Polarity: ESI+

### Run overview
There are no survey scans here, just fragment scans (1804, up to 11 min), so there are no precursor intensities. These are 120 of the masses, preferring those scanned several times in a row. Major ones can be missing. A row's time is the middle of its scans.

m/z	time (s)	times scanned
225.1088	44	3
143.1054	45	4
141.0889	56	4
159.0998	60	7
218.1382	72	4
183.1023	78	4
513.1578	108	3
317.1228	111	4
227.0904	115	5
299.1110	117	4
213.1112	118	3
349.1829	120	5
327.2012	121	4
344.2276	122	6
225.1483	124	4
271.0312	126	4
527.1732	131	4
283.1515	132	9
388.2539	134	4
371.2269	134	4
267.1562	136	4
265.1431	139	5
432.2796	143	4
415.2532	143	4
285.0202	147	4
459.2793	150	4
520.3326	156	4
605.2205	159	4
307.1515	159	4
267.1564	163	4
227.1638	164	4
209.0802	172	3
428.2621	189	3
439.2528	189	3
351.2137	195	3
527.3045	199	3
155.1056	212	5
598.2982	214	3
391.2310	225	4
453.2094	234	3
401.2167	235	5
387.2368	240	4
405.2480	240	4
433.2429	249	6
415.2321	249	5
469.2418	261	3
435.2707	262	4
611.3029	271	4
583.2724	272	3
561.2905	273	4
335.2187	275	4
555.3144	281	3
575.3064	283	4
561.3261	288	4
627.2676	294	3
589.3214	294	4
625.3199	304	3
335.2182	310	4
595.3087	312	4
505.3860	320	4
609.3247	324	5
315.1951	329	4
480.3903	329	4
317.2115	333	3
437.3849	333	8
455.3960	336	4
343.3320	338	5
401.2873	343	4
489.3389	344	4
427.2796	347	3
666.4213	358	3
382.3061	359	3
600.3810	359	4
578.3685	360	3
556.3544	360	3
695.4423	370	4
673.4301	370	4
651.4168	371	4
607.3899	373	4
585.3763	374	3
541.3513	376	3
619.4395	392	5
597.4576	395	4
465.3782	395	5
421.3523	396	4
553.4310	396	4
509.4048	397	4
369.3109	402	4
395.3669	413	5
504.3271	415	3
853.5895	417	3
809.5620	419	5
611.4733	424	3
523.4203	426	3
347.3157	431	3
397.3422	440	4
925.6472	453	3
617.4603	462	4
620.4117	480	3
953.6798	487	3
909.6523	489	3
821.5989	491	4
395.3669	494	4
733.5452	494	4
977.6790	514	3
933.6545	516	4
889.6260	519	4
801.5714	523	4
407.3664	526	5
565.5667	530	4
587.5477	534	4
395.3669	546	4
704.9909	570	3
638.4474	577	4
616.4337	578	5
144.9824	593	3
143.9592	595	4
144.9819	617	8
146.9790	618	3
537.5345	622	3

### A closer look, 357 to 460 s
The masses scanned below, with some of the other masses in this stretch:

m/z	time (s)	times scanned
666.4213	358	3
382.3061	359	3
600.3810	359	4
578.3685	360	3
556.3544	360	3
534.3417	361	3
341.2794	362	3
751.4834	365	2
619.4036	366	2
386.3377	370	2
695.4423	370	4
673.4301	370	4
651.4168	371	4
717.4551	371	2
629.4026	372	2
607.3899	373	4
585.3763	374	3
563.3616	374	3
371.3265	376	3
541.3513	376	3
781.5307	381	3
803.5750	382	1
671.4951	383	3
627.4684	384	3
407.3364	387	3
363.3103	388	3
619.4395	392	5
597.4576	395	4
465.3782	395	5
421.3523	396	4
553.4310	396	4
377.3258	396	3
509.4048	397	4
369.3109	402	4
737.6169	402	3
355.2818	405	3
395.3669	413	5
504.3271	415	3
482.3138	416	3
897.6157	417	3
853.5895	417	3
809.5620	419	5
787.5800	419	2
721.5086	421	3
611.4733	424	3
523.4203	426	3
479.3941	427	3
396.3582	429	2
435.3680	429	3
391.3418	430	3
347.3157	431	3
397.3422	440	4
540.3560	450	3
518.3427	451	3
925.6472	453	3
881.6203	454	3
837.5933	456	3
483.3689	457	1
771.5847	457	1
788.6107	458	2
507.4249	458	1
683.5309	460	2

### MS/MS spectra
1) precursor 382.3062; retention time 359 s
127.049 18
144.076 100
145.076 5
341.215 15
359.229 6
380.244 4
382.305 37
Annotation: Tentative composition C21H40N3O3+. A better scan would help confirm this.
Peak assignments: 127.049 = C5H7N2O2+ | 144.076 = C5H10N3O2+ | 145.076 = C9H9N2+ | 382.305 = C21H40N3O3+ precursor

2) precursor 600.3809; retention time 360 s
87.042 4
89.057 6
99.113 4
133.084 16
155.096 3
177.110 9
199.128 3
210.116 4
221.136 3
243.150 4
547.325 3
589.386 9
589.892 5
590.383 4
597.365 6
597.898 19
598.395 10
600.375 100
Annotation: No confident match or formula.

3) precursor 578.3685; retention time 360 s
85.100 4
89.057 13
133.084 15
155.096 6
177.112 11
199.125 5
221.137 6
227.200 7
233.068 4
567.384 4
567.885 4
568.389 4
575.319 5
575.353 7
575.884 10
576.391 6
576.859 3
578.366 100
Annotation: Tentative composition C32H52NO8+. Another ion of the same compound would help confirm this.

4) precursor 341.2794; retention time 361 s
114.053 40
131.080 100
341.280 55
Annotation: The ion is C19H37N2O3+. A better scan would help confirm this. Much of the strong signal is not assigned to this ion.

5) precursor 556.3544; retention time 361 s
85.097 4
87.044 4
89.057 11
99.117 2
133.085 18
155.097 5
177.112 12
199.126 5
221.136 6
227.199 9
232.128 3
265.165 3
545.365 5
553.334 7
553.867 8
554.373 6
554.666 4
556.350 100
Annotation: Small ions: 99.117 C7H15+, 87.044 C4H7O2+.

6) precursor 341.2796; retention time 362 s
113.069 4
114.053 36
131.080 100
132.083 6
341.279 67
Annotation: The ion is C19H37N2O3+. A better scan would help confirm this. Much of the strong signal is not assigned to this ion.

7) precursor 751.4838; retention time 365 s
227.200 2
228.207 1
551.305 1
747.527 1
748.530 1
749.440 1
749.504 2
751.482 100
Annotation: Tentative composition C36H72NaO14+.

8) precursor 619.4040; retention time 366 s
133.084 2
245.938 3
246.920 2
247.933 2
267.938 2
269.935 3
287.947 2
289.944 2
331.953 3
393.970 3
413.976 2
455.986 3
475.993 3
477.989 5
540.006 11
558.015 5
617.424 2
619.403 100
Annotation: Tentative composition C30H60NaO11+. A better scan would help confirm this.

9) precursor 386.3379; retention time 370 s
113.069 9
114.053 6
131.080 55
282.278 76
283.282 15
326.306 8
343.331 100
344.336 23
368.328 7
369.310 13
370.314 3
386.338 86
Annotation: Precursor loses NH3 to 369.310, HNCO to 343.331.

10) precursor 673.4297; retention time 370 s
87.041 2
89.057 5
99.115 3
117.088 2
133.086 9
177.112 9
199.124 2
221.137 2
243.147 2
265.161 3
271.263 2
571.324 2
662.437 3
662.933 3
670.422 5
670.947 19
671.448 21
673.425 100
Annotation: Small ions: 133.086 C6H13O3+. Commonly read as 133.086 (polyethylene glycol unit), though other structures fit.

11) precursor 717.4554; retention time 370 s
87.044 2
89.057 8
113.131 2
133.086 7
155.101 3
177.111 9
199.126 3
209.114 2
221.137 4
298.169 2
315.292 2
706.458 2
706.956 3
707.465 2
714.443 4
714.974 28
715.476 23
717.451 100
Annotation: Small ions: 133.086 C6H13O3+, 87.044 C4H7O2+. Commonly read as 133.086 (polyethylene glycol unit), though other structures fit.

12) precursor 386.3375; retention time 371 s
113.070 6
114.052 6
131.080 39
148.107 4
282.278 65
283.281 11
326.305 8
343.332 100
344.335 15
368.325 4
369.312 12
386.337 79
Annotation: C21H44N3O3+; most likely C21H43N3O3 as [M+H]+. No structure assigned.
Peak assignments: 282.278 = C18H36NO+ (C3H8N2O2 lost) | 326.305 = C20H40NO2+ (CH4N2O lost) | 343.332 = C20H43N2O2+ (HNCO lost) | 368.325 = C21H42N3O2+ (H2O lost) | 386.337 = C21H44N3O3+ precursor
Ranked candidates for C21H43N3O3 [M+H]+: CCCCCCCCCCCCCCCC(=O)NCCN(CCO)C(N)=O (in silico) 0.21 | something else 0.79

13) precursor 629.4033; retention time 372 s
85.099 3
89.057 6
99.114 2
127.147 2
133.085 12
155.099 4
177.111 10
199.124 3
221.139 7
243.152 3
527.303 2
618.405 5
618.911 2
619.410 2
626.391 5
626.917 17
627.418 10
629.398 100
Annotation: Unassigned.

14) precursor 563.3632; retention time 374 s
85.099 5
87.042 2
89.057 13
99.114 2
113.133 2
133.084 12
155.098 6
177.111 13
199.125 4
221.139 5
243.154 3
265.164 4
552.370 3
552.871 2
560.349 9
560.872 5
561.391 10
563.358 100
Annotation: Small ions: 113.133 C8H17+.

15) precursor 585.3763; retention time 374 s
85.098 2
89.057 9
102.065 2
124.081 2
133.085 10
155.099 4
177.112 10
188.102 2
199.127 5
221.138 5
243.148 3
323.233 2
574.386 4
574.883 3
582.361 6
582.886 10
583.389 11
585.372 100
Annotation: Tentative composition C33H54NaO7+. A better scan would help confirm this.

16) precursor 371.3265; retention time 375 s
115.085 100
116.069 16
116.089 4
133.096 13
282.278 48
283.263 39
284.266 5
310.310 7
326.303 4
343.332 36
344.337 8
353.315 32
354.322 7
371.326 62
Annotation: The ion is C21H43N2O3+.
Peak assignments: 133.096 = C5H13N2O2+ | 282.278 = C18H36NO+ (C3H7NO2 lost) | 283.263 = C18H35O2+ (C3H8N2O lost) | 310.310 = C20H40NO+ (CH3NO2 lost) | 343.332 = C20H43N2O2+ (CO lost) | 353.315 = C21H41N2O2+ (H2O lost) | 371.326 = C21H43N2O3+ precursor

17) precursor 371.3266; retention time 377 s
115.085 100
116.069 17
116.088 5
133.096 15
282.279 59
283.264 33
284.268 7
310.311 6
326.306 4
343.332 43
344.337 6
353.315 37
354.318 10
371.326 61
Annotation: Tentative composition C21H43N2O3+. A better scan would help confirm this.
Peak assignments: 282.279 = C18H36NO+ (C3H7NO2 lost) | 283.264 = C18H35O2+ (C3H8N2O lost) | 310.311 = C20H40NO+ (CH3NO2 lost) | 326.306 = C20H40NO2+ (CH3NO lost) | 343.332 = C20H43N2O2+ (CO lost) | 353.315 = C21H41N2O2+ (H2O lost) | 371.326 = C21H43N2O3+ precursor

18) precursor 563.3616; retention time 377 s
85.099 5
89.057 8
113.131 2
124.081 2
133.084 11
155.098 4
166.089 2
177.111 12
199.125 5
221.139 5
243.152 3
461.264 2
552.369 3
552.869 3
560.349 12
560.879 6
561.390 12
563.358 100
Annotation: No confident match or formula.

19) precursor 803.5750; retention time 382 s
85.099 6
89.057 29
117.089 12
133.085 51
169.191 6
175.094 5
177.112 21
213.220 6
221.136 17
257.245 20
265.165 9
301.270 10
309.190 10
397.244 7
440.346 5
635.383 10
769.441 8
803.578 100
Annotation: No annotation.

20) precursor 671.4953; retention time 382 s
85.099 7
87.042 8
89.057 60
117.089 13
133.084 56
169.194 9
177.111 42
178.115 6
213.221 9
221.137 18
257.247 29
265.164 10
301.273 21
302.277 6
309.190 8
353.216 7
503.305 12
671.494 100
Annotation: C34H71O12+; most likely C34H70O12 as [M+H]+. No structure assigned. Class: Organooxygen compounds.
Peak assignments: 169.194 = C12H25+ | 213.221 = C14H29O+ | 221.137 = C10H21O5+ | 257.247 = C16H33O2+ | 265.164 = C12H25O6+ | 301.273 = C18H37O3+ | 309.190 = C14H29O7+ | 353.216 = C16H33O8+ | 503.305 = C22H47O12+ (C12H24 lost) | 671.494 = C34H71O12+ precursor
Ranked candidates for C34H70O12 [M+H]+: CCCCCCCCCCCCOCCOCCOCCOCCOCCOCCOCCOCCOCCOCCOCCO 0.45 | something else 0.55

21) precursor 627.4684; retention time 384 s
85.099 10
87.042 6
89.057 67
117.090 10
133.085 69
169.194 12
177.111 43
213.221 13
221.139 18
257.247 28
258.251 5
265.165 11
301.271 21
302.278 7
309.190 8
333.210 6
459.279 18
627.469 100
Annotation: C32H67O11+; most likely C32H66O11 as [M+H]+. No structure assigned.

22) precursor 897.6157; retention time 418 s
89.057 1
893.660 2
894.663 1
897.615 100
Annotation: Tentative composition C44H90NaO16+. Another ion of the same compound would help confirm this.

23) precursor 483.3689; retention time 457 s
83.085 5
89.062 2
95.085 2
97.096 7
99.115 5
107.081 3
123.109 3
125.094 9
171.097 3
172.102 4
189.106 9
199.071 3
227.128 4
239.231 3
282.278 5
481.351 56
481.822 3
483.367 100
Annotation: Tentative composition C28H51O6+. A better scan would help confirm this.

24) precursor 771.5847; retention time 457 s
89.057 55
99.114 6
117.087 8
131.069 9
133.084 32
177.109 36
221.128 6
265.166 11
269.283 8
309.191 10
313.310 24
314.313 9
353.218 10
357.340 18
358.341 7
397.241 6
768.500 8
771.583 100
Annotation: Tentative composition C40H83O13+. A better scan would help confirm this.

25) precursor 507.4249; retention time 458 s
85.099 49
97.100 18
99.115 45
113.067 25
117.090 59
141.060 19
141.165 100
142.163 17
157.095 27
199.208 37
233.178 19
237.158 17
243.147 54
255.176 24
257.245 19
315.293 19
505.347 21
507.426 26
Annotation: Tentative composition C28H59O7+. A better scan would help confirm this. Much of the strong signal is not assigned to this ion.

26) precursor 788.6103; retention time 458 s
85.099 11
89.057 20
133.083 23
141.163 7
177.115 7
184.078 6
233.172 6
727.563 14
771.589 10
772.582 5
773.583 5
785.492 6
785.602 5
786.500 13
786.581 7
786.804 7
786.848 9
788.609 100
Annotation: Tentative composition C40H86NO13+.

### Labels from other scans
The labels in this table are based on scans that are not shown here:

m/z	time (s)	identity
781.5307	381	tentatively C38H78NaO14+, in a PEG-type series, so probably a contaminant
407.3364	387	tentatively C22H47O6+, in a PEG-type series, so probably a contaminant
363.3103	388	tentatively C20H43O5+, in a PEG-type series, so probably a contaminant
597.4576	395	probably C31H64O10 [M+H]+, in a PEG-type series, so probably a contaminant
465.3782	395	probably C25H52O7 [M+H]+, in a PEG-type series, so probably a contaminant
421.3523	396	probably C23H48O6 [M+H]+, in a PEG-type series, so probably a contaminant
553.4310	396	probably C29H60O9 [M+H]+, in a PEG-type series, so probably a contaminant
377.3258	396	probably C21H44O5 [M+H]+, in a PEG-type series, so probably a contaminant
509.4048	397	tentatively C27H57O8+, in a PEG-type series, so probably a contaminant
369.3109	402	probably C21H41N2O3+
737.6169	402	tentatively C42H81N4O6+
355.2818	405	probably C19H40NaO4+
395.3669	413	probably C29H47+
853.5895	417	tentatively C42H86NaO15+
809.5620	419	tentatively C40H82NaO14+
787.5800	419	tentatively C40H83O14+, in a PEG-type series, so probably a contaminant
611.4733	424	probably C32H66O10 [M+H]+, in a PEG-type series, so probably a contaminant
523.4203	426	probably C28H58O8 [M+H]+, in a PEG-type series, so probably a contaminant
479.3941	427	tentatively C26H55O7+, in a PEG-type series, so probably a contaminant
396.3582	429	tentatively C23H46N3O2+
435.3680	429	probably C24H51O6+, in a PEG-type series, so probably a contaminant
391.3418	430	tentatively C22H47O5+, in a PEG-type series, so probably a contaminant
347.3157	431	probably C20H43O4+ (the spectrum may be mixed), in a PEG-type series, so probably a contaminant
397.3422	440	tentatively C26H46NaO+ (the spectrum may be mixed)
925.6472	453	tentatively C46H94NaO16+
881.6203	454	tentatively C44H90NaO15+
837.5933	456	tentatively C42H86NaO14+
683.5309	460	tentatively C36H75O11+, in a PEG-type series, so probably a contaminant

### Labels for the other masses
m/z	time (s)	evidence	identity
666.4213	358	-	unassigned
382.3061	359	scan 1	tentatively C21H40N3O3+
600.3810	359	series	likely a PEG-type polymer or detergent, one of a series 44.026 Da apart in neutral mass
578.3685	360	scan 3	tentatively C32H52NO8+, in a PEG-type series, so probably a contaminant
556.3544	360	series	likely a PEG-type polymer or detergent, one of a series 44.026 Da apart in neutral mass
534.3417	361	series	likely a PEG-type polymer or detergent, one of a series 44.026 Da apart in neutral mass
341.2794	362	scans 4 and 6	probably C19H37N2O3+ (the spectrum may be mixed)
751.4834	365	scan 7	tentatively C36H72NaO14+
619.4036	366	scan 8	tentatively C30H60NaO11+
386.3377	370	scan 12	probably C21H43N3O3 [M+H]+
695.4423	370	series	likely a PEG-type polymer or detergent, one of a series 44.026 Da apart in neutral mass
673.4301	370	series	likely a PEG-type polymer or detergent, one of a series 44.026 Da apart in neutral mass
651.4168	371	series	likely a PEG-type polymer or detergent, one of a series 44.026 Da apart in neutral mass
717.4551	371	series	likely a PEG-type polymer or detergent, one of a series 44.026 Da apart in neutral mass
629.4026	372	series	likely a PEG-type polymer or detergent, one of a series 44.026 Da apart in neutral mass
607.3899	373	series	likely a PEG-type polymer or detergent, one of a series 44.026 Da apart in neutral mass
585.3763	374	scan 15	tentatively C33H54NaO7+, in a PEG-type series, so probably a contaminant
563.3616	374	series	likely a PEG-type polymer or detergent, one of a series 44.026 Da apart in neutral mass
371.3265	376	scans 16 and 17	C21H43N2O3+
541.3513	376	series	likely a PEG-type polymer or detergent, one of a series 44.026 Da apart in neutral mass
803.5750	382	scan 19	unassigned
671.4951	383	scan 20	probably C34H70O12 [M+H]+, in a PEG-type series, so probably a contaminant
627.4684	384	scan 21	probably C32H66O11 [M+H]+, in a PEG-type series, so probably a contaminant
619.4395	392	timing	probably [M+Na]+ of the molecule that gives 597.4576 (C31H64O10), in a PEG-type series, so probably a contaminant
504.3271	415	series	likely a PEG-type polymer or detergent, one of a series 44.026 Da apart in neutral mass
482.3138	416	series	likely a PEG-type polymer or detergent, one of a series 44.026 Da apart in neutral mass
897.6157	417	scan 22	tentatively C44H90NaO16+
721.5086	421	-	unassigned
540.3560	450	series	likely a PEG-type polymer or detergent, one of a series 44.026 Da apart in neutral mass
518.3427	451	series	likely a PEG-type polymer or detergent, one of a series 44.026 Da apart in neutral mass
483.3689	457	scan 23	tentatively C28H51O6+
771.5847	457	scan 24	tentatively C40H83O13+, in a PEG-type series, so probably a contaminant
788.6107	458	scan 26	tentatively C40H86NO13+
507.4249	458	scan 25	tentatively C28H59O7+ (the spectrum may be mixed), in a PEG-type series, so probably a contaminant

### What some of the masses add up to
- At 395 s, 2 masses probably come from one molecule, C31H64O10, in a PEG-type series, so probably a contaminant: 597.4576 [M+H]+ and 619.4395 [M+Na]+.